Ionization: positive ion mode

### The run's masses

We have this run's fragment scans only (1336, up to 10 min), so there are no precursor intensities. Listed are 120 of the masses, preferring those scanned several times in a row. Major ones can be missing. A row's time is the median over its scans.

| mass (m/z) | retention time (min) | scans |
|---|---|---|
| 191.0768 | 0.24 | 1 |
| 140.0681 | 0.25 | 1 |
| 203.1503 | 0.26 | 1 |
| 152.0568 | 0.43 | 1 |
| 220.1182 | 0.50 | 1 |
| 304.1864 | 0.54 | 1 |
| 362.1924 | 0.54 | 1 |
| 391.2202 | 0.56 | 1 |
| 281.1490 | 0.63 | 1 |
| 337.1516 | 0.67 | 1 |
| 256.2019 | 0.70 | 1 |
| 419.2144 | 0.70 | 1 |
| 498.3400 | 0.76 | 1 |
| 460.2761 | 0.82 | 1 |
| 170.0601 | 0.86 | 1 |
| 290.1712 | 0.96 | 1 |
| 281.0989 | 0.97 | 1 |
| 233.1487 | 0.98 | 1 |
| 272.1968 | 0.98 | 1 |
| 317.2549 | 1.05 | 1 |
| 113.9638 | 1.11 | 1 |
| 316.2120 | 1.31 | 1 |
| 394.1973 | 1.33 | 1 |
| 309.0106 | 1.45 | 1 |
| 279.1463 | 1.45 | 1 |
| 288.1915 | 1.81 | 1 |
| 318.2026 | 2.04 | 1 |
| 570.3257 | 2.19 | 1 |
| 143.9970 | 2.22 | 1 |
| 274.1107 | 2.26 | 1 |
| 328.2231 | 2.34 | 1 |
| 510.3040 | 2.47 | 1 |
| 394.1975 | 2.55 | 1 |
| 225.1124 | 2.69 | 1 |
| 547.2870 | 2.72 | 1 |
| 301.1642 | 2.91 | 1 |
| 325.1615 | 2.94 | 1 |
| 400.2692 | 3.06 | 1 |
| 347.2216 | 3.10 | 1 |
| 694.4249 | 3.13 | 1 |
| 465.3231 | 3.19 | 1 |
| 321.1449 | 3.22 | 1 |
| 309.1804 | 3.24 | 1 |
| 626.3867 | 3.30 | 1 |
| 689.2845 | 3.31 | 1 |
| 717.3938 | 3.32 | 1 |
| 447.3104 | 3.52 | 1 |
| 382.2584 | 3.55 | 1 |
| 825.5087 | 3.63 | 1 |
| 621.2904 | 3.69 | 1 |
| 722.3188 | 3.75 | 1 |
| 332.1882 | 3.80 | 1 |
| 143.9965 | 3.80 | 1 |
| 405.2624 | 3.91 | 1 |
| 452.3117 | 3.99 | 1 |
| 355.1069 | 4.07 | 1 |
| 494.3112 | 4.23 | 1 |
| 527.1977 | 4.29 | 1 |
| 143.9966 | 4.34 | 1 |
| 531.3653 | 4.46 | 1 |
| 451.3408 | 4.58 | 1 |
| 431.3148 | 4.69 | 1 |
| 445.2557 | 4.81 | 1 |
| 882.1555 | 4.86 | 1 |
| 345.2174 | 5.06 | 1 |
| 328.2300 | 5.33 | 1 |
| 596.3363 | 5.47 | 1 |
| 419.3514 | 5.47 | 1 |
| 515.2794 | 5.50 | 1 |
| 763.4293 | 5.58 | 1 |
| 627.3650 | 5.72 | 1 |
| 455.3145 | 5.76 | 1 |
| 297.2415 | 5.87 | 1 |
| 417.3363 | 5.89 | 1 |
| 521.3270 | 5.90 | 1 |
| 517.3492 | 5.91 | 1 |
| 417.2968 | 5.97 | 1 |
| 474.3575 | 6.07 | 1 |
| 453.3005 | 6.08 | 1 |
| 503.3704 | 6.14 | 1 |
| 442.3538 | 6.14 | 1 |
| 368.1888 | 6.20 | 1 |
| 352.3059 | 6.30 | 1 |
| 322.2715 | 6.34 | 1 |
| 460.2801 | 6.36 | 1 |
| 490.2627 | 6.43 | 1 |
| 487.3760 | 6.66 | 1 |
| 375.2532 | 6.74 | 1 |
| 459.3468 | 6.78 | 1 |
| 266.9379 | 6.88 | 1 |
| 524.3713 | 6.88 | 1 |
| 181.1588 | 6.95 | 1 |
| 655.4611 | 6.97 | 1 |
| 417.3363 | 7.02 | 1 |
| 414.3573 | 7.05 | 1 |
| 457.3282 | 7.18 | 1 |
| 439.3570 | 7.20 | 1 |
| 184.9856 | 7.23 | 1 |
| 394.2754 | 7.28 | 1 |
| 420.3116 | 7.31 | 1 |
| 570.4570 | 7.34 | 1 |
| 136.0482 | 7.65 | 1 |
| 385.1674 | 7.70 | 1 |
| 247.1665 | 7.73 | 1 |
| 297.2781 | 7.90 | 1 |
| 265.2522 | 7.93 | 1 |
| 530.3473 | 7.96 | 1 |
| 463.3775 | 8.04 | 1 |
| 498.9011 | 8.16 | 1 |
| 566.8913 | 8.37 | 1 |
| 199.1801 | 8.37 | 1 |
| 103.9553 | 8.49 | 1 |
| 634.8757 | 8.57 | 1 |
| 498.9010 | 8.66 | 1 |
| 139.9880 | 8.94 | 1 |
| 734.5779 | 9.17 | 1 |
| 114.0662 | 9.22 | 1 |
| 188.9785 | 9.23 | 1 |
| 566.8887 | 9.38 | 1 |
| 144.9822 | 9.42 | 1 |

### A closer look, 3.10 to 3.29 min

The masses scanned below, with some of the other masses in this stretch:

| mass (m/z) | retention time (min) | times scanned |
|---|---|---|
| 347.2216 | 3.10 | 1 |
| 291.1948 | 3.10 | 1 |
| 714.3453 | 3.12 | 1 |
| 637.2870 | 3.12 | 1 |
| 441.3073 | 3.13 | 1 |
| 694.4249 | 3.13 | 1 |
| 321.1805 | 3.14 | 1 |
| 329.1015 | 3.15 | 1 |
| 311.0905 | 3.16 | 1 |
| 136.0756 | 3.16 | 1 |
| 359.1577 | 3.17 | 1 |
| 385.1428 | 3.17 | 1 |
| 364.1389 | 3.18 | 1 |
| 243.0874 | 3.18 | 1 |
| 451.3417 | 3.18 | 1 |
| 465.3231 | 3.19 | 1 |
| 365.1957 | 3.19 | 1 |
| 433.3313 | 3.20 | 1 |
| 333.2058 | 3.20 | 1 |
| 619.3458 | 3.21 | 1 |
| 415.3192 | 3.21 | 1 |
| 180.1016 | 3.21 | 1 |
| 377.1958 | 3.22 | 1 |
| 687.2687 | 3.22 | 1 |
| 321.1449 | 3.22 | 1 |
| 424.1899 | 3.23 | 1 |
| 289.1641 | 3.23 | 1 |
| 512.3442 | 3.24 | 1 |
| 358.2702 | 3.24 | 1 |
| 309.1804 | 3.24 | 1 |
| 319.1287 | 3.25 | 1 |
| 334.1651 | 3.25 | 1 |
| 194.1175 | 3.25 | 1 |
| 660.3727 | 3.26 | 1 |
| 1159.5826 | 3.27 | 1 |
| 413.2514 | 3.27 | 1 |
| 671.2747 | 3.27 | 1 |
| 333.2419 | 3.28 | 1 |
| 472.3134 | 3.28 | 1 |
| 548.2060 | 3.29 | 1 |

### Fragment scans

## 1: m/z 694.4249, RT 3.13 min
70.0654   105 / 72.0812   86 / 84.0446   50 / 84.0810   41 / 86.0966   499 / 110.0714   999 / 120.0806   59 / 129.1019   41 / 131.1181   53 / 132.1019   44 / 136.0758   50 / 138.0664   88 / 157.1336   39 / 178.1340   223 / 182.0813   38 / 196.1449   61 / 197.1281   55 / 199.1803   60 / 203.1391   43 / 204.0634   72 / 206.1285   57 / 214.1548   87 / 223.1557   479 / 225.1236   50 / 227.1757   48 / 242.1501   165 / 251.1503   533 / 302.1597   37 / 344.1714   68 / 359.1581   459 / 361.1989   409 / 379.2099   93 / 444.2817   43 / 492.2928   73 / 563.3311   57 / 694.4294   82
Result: Likely formula C32H55N9O8 ([M+H]+, ion C32H56N9O8+). Estimated probability 0.90.
Annotated peaks:
  m/z 694.4294 C32H56N9O8+ (precursor)
  m/z 492.2928 C23H38N7O5+
  m/z 242.1501 C11H20N3O3+
  m/z 227.1757 C12H23N2O2+
  m/z 225.1236 C11H17N2O3+
  m/z 223.1557 C11H19N4O+
  m/z 214.1548 C10H20N3O2+
  m/z 206.1285 C11H16N3O+
  m/z 204.0634 C7H6N7O+
  m/z 203.1391 C9H19N2O3+
  m/z 199.1803 C11H23N2O+
  m/z 197.1281 C10H17N2O2+
  m/z 196.1449 C10H18N3O+
  m/z 178.1340 C10H16N3+
  m/z 138.0664 C6H8N3O+
  m/z 136.0758 C8H10NO+
  m/z 132.1019 C6H14NO2+
  m/z 131.1181 C6H15N2O+
  m/z 129.1019 C6H13N2O+
  m/z 120.0806 C8H10N+
  m/z 110.0714 C5H8N3+
  m/z 86.0966 C5H12N+
  m/z 84.0810 C5H10N+
  m/z 84.0446 C4H6NO+
  m/z 72.0812 C4H10N+
  m/z 70.0654 C4H8N+

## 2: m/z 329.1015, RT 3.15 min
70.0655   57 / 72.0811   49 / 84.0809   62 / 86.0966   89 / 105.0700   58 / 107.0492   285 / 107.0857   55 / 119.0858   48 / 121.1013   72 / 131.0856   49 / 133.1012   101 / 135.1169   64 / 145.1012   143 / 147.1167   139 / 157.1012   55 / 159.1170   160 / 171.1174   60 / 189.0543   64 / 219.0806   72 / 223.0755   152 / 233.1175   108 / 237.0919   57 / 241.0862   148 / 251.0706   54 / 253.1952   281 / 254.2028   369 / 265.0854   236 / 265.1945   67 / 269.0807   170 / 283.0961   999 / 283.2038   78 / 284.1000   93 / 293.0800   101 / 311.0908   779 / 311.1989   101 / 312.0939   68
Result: Likely formula C18H16O6 ([M+H]+, ion C18H17O6+). Estimated probability 0.83.
Annotated peaks:
  m/z 311.0908 C18H15O5+ (loss of H2O)
  m/z 293.0800 C18H13O4+ (loss of 2 H2O)
  m/z 283.0961 C17H15O4+ (loss of CH2O2)
  m/z 269.0807 C16H13O4+ (loss of C2H4O2)
  m/z 265.0854 C17H13O3+ (loss of CH2O2 + H2O)
  m/z 251.0706 C16H11O3+ (loss of C2H6O3)
  m/z 241.0862 C15H13O3+ (loss of C3H4O3)
  m/z 237.0919 C16H13O2+ (loss of C2H4O4)
  m/z 223.0755 C15H11O2+ (loss of C3H6O4)
  m/z 219.0806 C16H11O+ (loss of C2H6O5)
  m/z 189.0543 C11H9O3+ (loss of C7H8O3)
  m/z 157.1012 C12H13+ (loss of C6H4O6)
  m/z 145.1012 C11H13+ (loss of C7H4O6)
  m/z 133.1012 C10H13+ (loss of C8H4O6)
  m/z 131.0856 C10H11+ (loss of C8H6O6)
  m/z 119.0858 C9H11+
  m/z 107.0857 C8H11+
  m/z 107.0492 C7H7O+
  m/z 105.0700 C8H9+

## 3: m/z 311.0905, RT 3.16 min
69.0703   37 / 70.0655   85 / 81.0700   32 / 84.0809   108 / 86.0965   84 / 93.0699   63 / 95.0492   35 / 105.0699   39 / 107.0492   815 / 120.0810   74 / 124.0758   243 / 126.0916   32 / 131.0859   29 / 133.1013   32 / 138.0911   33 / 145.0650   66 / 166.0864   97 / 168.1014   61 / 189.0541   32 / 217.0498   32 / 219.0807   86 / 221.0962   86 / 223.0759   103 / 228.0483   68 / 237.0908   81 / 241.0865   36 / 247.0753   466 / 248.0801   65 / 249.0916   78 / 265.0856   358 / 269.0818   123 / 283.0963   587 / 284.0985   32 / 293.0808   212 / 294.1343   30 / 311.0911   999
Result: Comes out with scan 2, and together they fit one molecule, C18H16O6, as [M+H]+ there and [M+H-H2O]+ here. From this scan alone: Mass differences fit H2O to 293.0808, CO to 283.0963, CH2O2 to 265.0856, CH2O2 + H2O to 247.0753. Candidate ion formulas, none certain: C10H19N2O7S+ 0.65; C13H16ClN4O3+ 0.20. Top candidate: [M+H]+ of C10H18N2O7S. Assuming C10H19N2O7S+: peaks explained: 293.0808 C10H17N2O6S+, 283.0963 C9H19N2O6S+, 269.0818 C8H17N2O6S+, 265.0856 C9H17N2O5S+, 249.0916 C9H17N2O4S+, 247.0753 C9H15N2O4S+, 241.0865 C7H17N2O5S+, 237.0908 C8H17N2O4S+, 223.0759 C7H15N2O4S+, 221.0962 C8H17N2O3S+, 219.0807 C8H15N2O3S+, 168.1014 C9H14NO2+, 166.0864 C9H12NO2+, 145.0650 C10H9O+, 138.0911 C8H12NO+, 124.0758 C7H10NO+, 120.0810 C8H10N+, 107.0492 C7H7O+, 105.0699 C8H9+, 95.0492 C6H7O+, 93.0699 C7H9+, 86.0965 C5H12N+, 84.0809 C5H10N+, 70.0655 C4H8N+, 69.0703 C5H9+.

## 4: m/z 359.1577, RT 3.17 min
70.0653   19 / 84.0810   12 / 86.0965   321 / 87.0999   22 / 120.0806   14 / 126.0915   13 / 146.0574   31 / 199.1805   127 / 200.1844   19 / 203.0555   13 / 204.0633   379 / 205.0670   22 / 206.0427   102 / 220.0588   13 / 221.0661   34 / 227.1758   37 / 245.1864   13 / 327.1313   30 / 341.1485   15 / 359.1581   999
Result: Likely formula C17H24N2O5 ([M+Na]+, ion C17H24N2NaO5+). Estimated probability 0.79.
Annotated peaks:
  m/z 359.1581 C17H24N2NaO5+ (precursor)
  m/z 327.1313 C16H20N2NaO4+ (loss of CH4O)
  m/z 206.0427 C8H9NNaO4+ (loss of C9H15NO)
  m/z 204.0633 C9H11NNaO3+ (loss of C8H13NO2)
  m/z 146.0574 C7H9NNaO+
  m/z 86.0965 C5H12N+
  m/z 70.0653 C4H8N+

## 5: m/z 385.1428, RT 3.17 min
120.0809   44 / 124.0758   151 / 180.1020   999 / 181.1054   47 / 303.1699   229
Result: Candidate ion formulas, none certain: C17H25N2O6S+ 0.60. Top candidate: [M+H]+ of C17H24N2O6S. Assuming C17H25N2O6S+: peaks explained: 303.1699 C17H23N2O3+, 180.1020 C10H14NO2+, 124.0758 C7H10NO+, 120.0809 C8H10N+.

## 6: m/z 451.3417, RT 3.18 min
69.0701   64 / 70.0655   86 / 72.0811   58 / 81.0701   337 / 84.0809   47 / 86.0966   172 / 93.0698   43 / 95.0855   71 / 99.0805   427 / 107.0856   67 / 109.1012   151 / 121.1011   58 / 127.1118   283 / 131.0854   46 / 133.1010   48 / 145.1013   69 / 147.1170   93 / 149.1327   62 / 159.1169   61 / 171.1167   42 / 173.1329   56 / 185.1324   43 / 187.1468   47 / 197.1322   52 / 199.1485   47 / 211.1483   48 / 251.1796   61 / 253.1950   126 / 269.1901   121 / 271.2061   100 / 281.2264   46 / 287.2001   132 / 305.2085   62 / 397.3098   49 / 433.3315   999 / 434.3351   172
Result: Mass differences fit H2O to 433.3315. Small ions: 173.1329 C13H17+, 159.1169 C12H15+, 149.1327 C11H17+, 147.1170 C11H15+, 145.1013 C11H13+, 121.1011 C9H13+, 109.1012 C8H13+, 107.0856 C8H11+, 99.0805 C6H11O+, 95.0855 C7H11+, 86.0966 C5H12N+, 81.0701 C6H9+, 72.0811 C4H10N+, 70.0655 C4H8N+, 69.0701 C5H9+. Often a marker: 86.0966 (leucine or isoleucine immonium); isomers are possible. Candidate ion formulas, none certain: C28H43N4O+ 0.46.

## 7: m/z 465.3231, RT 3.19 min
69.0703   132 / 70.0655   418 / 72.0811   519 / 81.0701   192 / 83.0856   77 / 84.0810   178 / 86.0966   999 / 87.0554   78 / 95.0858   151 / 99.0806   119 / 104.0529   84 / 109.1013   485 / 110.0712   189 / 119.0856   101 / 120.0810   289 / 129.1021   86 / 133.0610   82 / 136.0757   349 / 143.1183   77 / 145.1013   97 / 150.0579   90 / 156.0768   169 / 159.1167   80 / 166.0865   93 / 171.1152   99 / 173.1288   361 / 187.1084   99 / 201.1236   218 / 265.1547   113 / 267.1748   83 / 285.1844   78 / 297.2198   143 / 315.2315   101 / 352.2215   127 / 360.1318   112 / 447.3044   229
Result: Ion formula probably C28H41N4O2+. This ion alone may not settle the call. Estimated probability 0.53.
Annotated peaks:
  m/z 315.2315 C21H31O2+ (loss of C7H10N4)
  m/z 297.2198 C19H27N3+•
  m/z 285.1844 C19H25O2+ (loss of C9H16N4)
  m/z 267.1748 C19H23O+ (loss of C9H18N4O)
  m/z 173.1288 C8H17N2O2+
  m/z 166.0865 C9H12NO2+
  m/z 159.1167 C12H15+
  m/z 156.0768 C6H10N3O2+
  m/z 145.1013 C11H13+
  m/z 143.1183 C7H15N2O+
  m/z 136.0757 C8H10NO+
  m/z 129.1021 C6H13N2O+
  m/z 120.0810 C8H10N+
  m/z 119.0856 C9H11+
  m/z 110.0712 C5H8N3+
  m/z 109.1013 C8H13+
  m/z 99.0806 C6H11O+
  m/z 95.0858 C7H11+
  m/z 87.0554 C3H7N2O+
  m/z 86.0966 C5H12N+
  m/z 84.0810 C5H10N+
  m/z 83.0856 C6H11+
  m/z 81.0701 C6H9+
  m/z 72.0811 C4H10N+
  m/z 70.0655 C4H8N+
  m/z 69.0703 C5H9+

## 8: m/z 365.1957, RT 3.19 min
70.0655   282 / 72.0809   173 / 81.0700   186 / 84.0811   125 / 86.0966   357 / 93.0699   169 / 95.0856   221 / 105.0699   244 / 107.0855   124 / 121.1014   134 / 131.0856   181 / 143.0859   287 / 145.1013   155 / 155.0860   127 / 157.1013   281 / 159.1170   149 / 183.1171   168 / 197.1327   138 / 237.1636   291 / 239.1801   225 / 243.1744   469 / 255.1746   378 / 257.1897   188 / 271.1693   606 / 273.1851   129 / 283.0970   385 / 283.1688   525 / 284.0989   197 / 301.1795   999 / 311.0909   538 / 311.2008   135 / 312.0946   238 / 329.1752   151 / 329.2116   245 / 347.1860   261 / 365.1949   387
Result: Mass differences fit H2O to 347.1860, 2 H2O to 329.1752, CH2O2 + H2O to 301.1795. Small ions: 159.1170 C12H15+, 157.1013 C12H13+, 155.0860 C12H11+, 145.1013 C11H13+, 143.0859 C11H11+, 131.0856 C10H11+, 121.1014 C9H13+, 107.0855 C8H11+, 105.0699 C8H9+, 95.0856 C7H11+, 93.0699 C7H9+, 86.0966 C5H12N+, 84.0811 C5H10N+, 81.0700 C6H9+, 72.0809 C4H10N+, 70.0655 C4H8N+. Often a marker: 86.0966 (leucine or isoleucine immonium), 70.0655 (proline immonium); isomers are possible.

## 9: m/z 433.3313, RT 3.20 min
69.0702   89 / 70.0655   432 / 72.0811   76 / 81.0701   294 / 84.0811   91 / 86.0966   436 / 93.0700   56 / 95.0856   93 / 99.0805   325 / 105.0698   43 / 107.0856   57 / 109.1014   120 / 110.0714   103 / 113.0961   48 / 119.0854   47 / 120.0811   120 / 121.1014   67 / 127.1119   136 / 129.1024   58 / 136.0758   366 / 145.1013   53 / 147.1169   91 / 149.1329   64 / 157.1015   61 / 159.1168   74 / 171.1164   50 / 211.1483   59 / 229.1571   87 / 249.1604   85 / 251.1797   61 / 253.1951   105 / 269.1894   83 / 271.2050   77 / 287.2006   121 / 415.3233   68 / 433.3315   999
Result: Small ions: 171.1164 C13H15+, 159.1168 C12H15+, 157.1015 C12H13+, 149.1329 C11H17+, 147.1169 C11H15+, 145.1013 C11H13+, 136.0758 C8H10NO+, 129.1024 C6H13N2O+, 127.1119 C8H15O+, 121.1014 C9H13+, 120.0811 C8H10N+, 119.0854 C9H11+, 110.0714 C5H8N3+, 109.1014 C8H13+, 107.0856 C8H11+, 105.0698 C8H9+, 99.0805 C6H11O+, 95.0856 C7H11+, 93.0700 C7H9+, 86.0966 C5H12N+, 84.0811 C5H10N+, 81.0701 C6H9+, 72.0811 C4H10N+, 70.0655 C4H8N+, 69.0702 C5H9+. Often a marker: 136.0758 (tyrosine immonium), 120.0811 (phenylalanine immonium), 110.0714 (histidine immonium); isomers are possible.

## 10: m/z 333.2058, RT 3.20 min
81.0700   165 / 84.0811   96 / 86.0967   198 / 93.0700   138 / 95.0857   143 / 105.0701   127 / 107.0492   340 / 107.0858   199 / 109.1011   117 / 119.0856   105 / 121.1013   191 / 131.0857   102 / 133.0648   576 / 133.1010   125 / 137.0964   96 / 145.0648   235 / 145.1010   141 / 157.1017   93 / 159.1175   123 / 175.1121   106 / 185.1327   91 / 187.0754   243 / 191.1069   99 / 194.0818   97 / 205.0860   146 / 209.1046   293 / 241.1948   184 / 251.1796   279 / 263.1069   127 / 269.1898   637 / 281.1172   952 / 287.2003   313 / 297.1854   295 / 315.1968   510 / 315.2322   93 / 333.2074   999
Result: Mass differences fit 2 H2O to 297.1854, CH2O2 to 287.2003, CH2O2 + H2O to 269.1898. Small ions: 159.1175 C12H15+, 157.1017 C12H13+, 145.1010 C11H13+, 137.0964 C9H13O+, 133.1010 C10H13+, 131.0857 C10H11+, 121.1013 C9H13+, 119.0856 C9H11+, 109.1011 C8H13+, 107.0858 C8H11+, 107.0492 C7H7O+, 105.0701 C8H9+, 95.0857 C7H11+, 93.0700 C7H9+, 86.0967 C5H12N+, 84.0811 C5H10N+, 81.0700 C6H9+. Often a marker: 86.0967 (leucine or isoleucine immonium); isomers are possible.

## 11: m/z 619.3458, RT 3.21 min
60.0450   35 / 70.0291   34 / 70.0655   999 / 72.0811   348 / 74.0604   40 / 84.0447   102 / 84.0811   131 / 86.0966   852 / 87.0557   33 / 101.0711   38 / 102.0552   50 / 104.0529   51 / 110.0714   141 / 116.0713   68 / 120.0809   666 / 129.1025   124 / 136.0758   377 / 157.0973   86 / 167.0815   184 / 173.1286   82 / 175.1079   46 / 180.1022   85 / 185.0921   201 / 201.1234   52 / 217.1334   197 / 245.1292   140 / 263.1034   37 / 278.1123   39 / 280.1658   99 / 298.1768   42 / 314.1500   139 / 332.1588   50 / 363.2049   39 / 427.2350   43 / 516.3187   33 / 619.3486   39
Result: Likely formula C30H46N6O8 ([M+H]+, ion C30H47N6O8+). Estimated probability 0.74.
Chance of each structure for C30H46N6O8 [M+H]+:
  CC(C)CC(NC(=O)C(CO)NC(=O)C1CCCN1C(=O)C(N)Cc1ccccc1)C(=O)NC(C(=O)NCC(=O)O)C(C)C (in silico): 10%
  CCC(C)C(NC(=O)C(CO)NC(=O)C1CCCN1C(=O)C(N)Cc1ccccc1)C(=O)NC(C(=O)NCC(=O)O)C(C)C (in silico): 3%
  none of these: 87%
Annotated peaks:
  m/z 619.3486 C30H47N6O8+ (precursor)
  m/z 314.1500 C17H20N3O3+
  m/z 298.1768 C14H24N3O4+
  m/z 280.1658 C14H22N3O3+
  m/z 245.1292 C14H17N2O2+
  m/z 217.1334 C13H17N2O+
  m/z 201.1234 C9H17N2O3+
  m/z 185.0921 C8H13N2O3+
  m/z 180.1022 C10H14NO2+
  m/z 175.1079 C7H15N2O3+
  m/z 173.1286 C8H17N2O2+
  m/z 167.0815 C8H11N2O2+
  m/z 157.0973 C7H13N2O2+
  m/z 136.0758 C8H10NO+
  m/z 129.1025 C6H13N2O+
  m/z 120.0809 C8H10N+
  m/z 116.0713 C5H10NO2+
  m/z 110.0714 C5H8N3+
  m/z 102.0552 C4H8NO2+
  m/z 86.0966 C5H12N+
  m/z 84.0811 C5H10N+
  m/z 84.0447 C4H6NO+
  m/z 74.0604 C3H8NO+
  m/z 72.0811 C4H10N+
  m/z 70.0655 C4H8N+

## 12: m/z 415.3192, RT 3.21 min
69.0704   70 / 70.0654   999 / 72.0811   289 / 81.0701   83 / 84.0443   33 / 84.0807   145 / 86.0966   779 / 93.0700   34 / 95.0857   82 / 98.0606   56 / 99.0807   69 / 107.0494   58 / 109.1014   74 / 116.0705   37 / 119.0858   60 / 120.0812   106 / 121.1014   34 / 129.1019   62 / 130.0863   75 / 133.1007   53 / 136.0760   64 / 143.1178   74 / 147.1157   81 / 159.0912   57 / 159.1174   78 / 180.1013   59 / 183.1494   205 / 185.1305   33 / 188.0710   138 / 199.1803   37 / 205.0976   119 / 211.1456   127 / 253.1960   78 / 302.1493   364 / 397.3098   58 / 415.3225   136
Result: Small ions: 159.1174 C12H15+, 159.0912 C10H11N2+, 136.0760 C8H10NO+, 133.1007 C10H13+, 130.0863 C6H12NO2+, 120.0812 C8H10N+, 119.0858 C9H11+, 109.1014 C8H13+, 107.0494 C7H7O+, 99.0807 C6H11O+, 98.0606 C5H8NO+, 95.0857 C7H11+, 86.0966 C5H12N+, 84.0807 C5H10N+, 81.0701 C6H9+, 72.0811 C4H10N+, 70.0654 C4H8N+, 69.0704 C5H9+. Often a marker: 86.0966 (leucine or isoleucine immonium), 70.0654 (proline immonium); isomers are possible.

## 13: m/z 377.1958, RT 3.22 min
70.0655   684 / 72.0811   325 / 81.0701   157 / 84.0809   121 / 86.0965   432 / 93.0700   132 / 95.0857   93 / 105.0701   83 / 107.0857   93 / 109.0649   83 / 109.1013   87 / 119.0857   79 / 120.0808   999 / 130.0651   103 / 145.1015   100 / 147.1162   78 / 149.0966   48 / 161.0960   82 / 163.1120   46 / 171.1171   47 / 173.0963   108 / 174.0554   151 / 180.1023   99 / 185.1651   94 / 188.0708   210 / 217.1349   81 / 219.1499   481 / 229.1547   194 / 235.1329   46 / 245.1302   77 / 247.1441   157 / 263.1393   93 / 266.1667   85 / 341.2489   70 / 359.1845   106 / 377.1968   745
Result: Mass differences fit H2O to 359.1845. Small ions: 147.1162 C11H15+, 145.1015 C11H13+, 130.0651 C9H8N+, 120.0808 C8H10N+, 119.0857 C9H11+, 109.1013 C8H13+, 109.0649 C7H9O+, 107.0857 C8H11+, 105.0701 C8H9+, 95.0857 C7H11+, 93.0700 C7H9+, 86.0965 C5H12N+, 84.0809 C5H10N+, 81.0701 C6H9+, 72.0811 C4H10N+, 70.0655 C4H8N+. Often a marker: 120.0808 (phenylalanine immonium), 86.0965 (leucine or isoleucine immonium), 70.0655 (proline immonium); isomers are possible.

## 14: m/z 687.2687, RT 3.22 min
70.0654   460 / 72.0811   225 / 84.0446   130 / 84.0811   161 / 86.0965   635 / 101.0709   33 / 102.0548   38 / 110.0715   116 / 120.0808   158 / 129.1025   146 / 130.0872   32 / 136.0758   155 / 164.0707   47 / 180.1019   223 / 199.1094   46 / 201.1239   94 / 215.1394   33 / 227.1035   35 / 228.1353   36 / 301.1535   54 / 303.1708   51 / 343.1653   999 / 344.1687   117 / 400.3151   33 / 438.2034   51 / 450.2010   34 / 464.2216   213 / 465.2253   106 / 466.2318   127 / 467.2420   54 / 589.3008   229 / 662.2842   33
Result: Small ions: 136.0758 C8H10NO+, 129.1025 C6H13N2O+, 120.0808 C8H10N+, 86.0965 C5H12N+, 84.0811 C5H10N+, 84.0446 C4H6NO+, 72.0811 C4H10N+, 70.0654 C4H8N+. Often a marker: 136.0758 (tyrosine immonium), 120.0808 (phenylalanine immonium), 86.0965 (leucine or isoleucine immonium); isomers are possible.

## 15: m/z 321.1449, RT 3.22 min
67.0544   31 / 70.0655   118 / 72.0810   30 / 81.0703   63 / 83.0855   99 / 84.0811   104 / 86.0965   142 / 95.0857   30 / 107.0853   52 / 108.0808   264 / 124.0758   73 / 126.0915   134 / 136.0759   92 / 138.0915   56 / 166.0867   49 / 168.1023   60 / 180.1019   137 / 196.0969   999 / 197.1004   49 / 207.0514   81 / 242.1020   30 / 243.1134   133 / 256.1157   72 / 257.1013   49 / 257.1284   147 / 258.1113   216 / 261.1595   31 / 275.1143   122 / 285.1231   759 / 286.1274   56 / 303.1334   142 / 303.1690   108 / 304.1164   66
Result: Ion formula probably C16H21N2O5+. Estimated probability 0.77.
Annotated peaks:
  m/z 303.1334 C16H19N2O4+ (loss of H2O)
  m/z 285.1231 C16H17N2O3+ (loss of 2 H2O)
  m/z 275.1143 C15H17NO4+•
  m/z 258.1113 C15H16NO3+ (loss of CH5NO2)
  m/z 257.1284 C15H17N2O2+ (loss of CH2O2 + H2O)
  m/z 243.1134 C14H15N2O2+ (loss of C2H6O3)
  m/z 196.0969 C10H14NO3+ (loss of C6H7NO2)
  m/z 180.1019 C10H14NO2+ (loss of C6H7NO3)
  m/z 168.1023 C9H14NO2+ (loss of C7H7NO3)
  m/z 166.0867 C9H12NO2+ (loss of C7H9NO3)
  m/z 138.0915 C8H12NO+ (loss of C8H9NO4)
  m/z 136.0759 C8H10NO+ (loss of C8H11NO4)
  m/z 126.0915 C7H12NO+ (loss of C9H9NO4)
  m/z 124.0758 C7H10NO+ (loss of C9H11NO4)
  m/z 108.0808 C7H10N+
  m/z 107.0853 C8H11+
  m/z 86.0965 C5H12N+
  m/z 84.0811 C5H10N+
  m/z 83.0855 C6H11+
  m/z 81.0703 C6H9+
  m/z 70.0655 C4H8N+

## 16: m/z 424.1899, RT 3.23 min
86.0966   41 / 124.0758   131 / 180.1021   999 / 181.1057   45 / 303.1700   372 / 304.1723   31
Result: Small ions: 124.0758 C7H10NO+. Candidate ion formulas, none certain: C20H30N3O5S+ 0.43.

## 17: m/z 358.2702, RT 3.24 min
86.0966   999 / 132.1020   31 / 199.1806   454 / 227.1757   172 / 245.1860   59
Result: Likely formula C18H35N3O4 ([M+H]+, ion C18H36N3O4+). Estimated probability 0.99.
Chance of each structure for C18H35N3O4 [M+H]+:
  Leu-leu-leu, CC(C)CC(N)C(=O)NC(CC(C)C)C(=O)NC(CC(C)C)C(=O)O: 15%
  Ile-Ile-Ile, CCC(C)C(N)C(=O)NC(C(=O)NC(C(=O)O)C(C)CC)C(C)CC: 4%
  none of these: 81%
Annotated peaks:
  m/z 245.1860 C12H25N2O3+ (loss of C6H11NO)
  m/z 227.1757 C12H23N2O2+ (loss of C6H13NO2)
  m/z 199.1806 C11H23N2O+ (loss of C7H13NO3)
  m/z 86.0966 C5H12N+

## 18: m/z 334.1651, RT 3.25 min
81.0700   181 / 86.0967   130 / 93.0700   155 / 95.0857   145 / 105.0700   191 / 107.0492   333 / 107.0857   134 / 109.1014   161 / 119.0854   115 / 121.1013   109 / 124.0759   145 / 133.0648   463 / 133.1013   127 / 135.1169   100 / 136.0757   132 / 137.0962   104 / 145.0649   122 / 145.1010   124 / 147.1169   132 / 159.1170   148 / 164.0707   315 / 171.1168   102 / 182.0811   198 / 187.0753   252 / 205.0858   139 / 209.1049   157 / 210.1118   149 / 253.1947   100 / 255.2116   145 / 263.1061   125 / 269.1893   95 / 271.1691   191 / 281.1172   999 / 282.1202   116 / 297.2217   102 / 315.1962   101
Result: Ion formula probably C18H24NO5+. A better scan would help confirm this. Estimated probability 0.89.
Annotated peaks:
  m/z 281.1172 C18H17O3+ (loss of 2 H2O + NH3)
  m/z 263.1061 C18H15O2+
  m/z 210.1118 C11H16NO3+ (loss of C7H8O2)
  m/z 209.1049 C11H15NO3+•
  m/z 205.0858 C12H13O3+ (loss of C6H11NO2)
  m/z 187.0753 C12H11O2+ (loss of C6H13NO3)
  m/z 182.0811 C9H12NO3+ (loss of C9H12O2)
  m/z 171.1168 C13H15+ (loss of C5H9NO5)
  m/z 164.0707 C9H10NO2+ (loss of C9H14O3)
  m/z 159.1170 C12H15+ (loss of C6H9NO5)
  m/z 147.1169 C11H15+ (loss of C7H9NO5)
  m/z 145.1010 C11H13+ (loss of C7H11NO5)
  m/z 145.0649 C10H9O+ (loss of C8H15NO4)
  m/z 137.0962 C9H13O+ (loss of C9H11NO4)
  m/z 135.1169 C10H15+ (loss of C8H9NO5)
  m/z 133.1013 C10H13+
  m/z 133.0648 C9H9O+
  m/z 121.1013 C9H13+
  m/z 119.0854 C9H11+
  m/z 109.1014 C8H13+
  m/z 107.0857 C8H11+
  m/z 107.0492 C7H7O+
  m/z 105.0700 C8H9+
  m/z 95.0857 C7H11+
  m/z 93.0700 C7H9+
  m/z 81.0700 C6H9+

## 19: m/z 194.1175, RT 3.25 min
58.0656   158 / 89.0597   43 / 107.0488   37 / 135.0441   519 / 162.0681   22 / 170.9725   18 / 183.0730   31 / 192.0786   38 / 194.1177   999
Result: [M]+ of C11H16NO2; best candidate, uncertain: (4-carboxyphenyl)methyl-trimethylazanium, C[N+](C)(C)Cc1ccc(C(=O)O)cc1. Estimated probability 0.55.
Chance of each structure for C11H16NO2 [M]+:
  (4-carboxyphenyl)methyl-trimethylazanium, C[N+](C)(C)Cc1ccc(C(=O)O)cc1: 55%
  (3-carboxyphenyl)methyl-trimethylazanium, C[N+](C)(C)Cc1cccc(C(=O)O)c1: 6%
  none of these: 39%
Annotated peaks:
  m/z 194.1177 C11H16NO2+ (precursor)
  m/z 135.0441 C8H7O2+ (loss of C3H9N)
  m/z 107.0488 C7H7O+ (loss of C4H9NO)
  m/z 58.0656 C3H8N+ (loss of C8H8O2)

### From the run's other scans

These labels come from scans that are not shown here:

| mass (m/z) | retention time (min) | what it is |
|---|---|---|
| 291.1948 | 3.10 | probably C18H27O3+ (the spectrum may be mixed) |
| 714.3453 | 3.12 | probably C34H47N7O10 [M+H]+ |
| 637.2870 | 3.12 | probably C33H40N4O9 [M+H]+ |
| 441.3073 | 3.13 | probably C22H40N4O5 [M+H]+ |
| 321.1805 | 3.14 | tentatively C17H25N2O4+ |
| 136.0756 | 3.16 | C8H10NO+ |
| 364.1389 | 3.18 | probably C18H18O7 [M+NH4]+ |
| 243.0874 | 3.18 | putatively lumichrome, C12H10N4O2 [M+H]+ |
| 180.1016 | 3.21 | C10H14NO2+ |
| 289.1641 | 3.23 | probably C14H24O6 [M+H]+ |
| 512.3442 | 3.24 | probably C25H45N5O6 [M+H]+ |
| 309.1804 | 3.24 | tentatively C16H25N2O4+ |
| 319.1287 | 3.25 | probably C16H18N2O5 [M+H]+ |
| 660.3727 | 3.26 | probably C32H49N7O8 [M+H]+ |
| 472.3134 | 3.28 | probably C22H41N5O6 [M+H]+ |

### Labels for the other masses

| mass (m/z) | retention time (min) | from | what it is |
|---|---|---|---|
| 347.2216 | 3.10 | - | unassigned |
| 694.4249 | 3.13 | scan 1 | probably C32H55N9O8 [M+H]+ |
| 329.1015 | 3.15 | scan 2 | probably C18H16O6 [M+H]+ |
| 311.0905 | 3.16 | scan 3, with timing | probably [M+H-H2O]+ of the molecule that gives 329.1015 (C18H16O6) |
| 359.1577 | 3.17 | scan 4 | probably C17H24N2O5 [M+Na]+ |
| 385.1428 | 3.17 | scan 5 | unassigned |
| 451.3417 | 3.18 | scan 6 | unassigned |
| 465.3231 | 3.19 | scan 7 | tentatively C28H41N4O2+ |
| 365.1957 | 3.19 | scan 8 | unassigned |
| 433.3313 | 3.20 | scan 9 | unassigned |
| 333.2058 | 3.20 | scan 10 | unassigned |
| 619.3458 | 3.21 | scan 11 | probably C30H46N6O8 [M+H]+ |
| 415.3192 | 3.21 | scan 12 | unassigned |
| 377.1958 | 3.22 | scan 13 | unassigned |
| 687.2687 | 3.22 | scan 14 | unassigned |
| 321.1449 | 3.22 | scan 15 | tentatively C16H21N2O5+ |
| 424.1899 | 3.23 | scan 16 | unassigned |
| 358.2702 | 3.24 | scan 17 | probably C18H35N3O4 [M+H]+ |
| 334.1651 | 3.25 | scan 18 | tentatively C18H24NO5+ |
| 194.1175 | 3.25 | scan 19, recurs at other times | tentatively (4-carboxyphenyl)methyl-trimethylazanium, C11H16NO2 [M]+, usually a lab contaminant (perhaps background, or a peak's tail) |
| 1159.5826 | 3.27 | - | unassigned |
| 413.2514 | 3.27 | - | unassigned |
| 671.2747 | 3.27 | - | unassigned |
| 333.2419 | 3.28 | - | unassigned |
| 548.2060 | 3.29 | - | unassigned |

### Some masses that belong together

- At 3.15 min, 2 masses probably come from one molecule, C18H16O6: 329.1015 [M+H]+ and 311.0905 [M+H-H2O]+.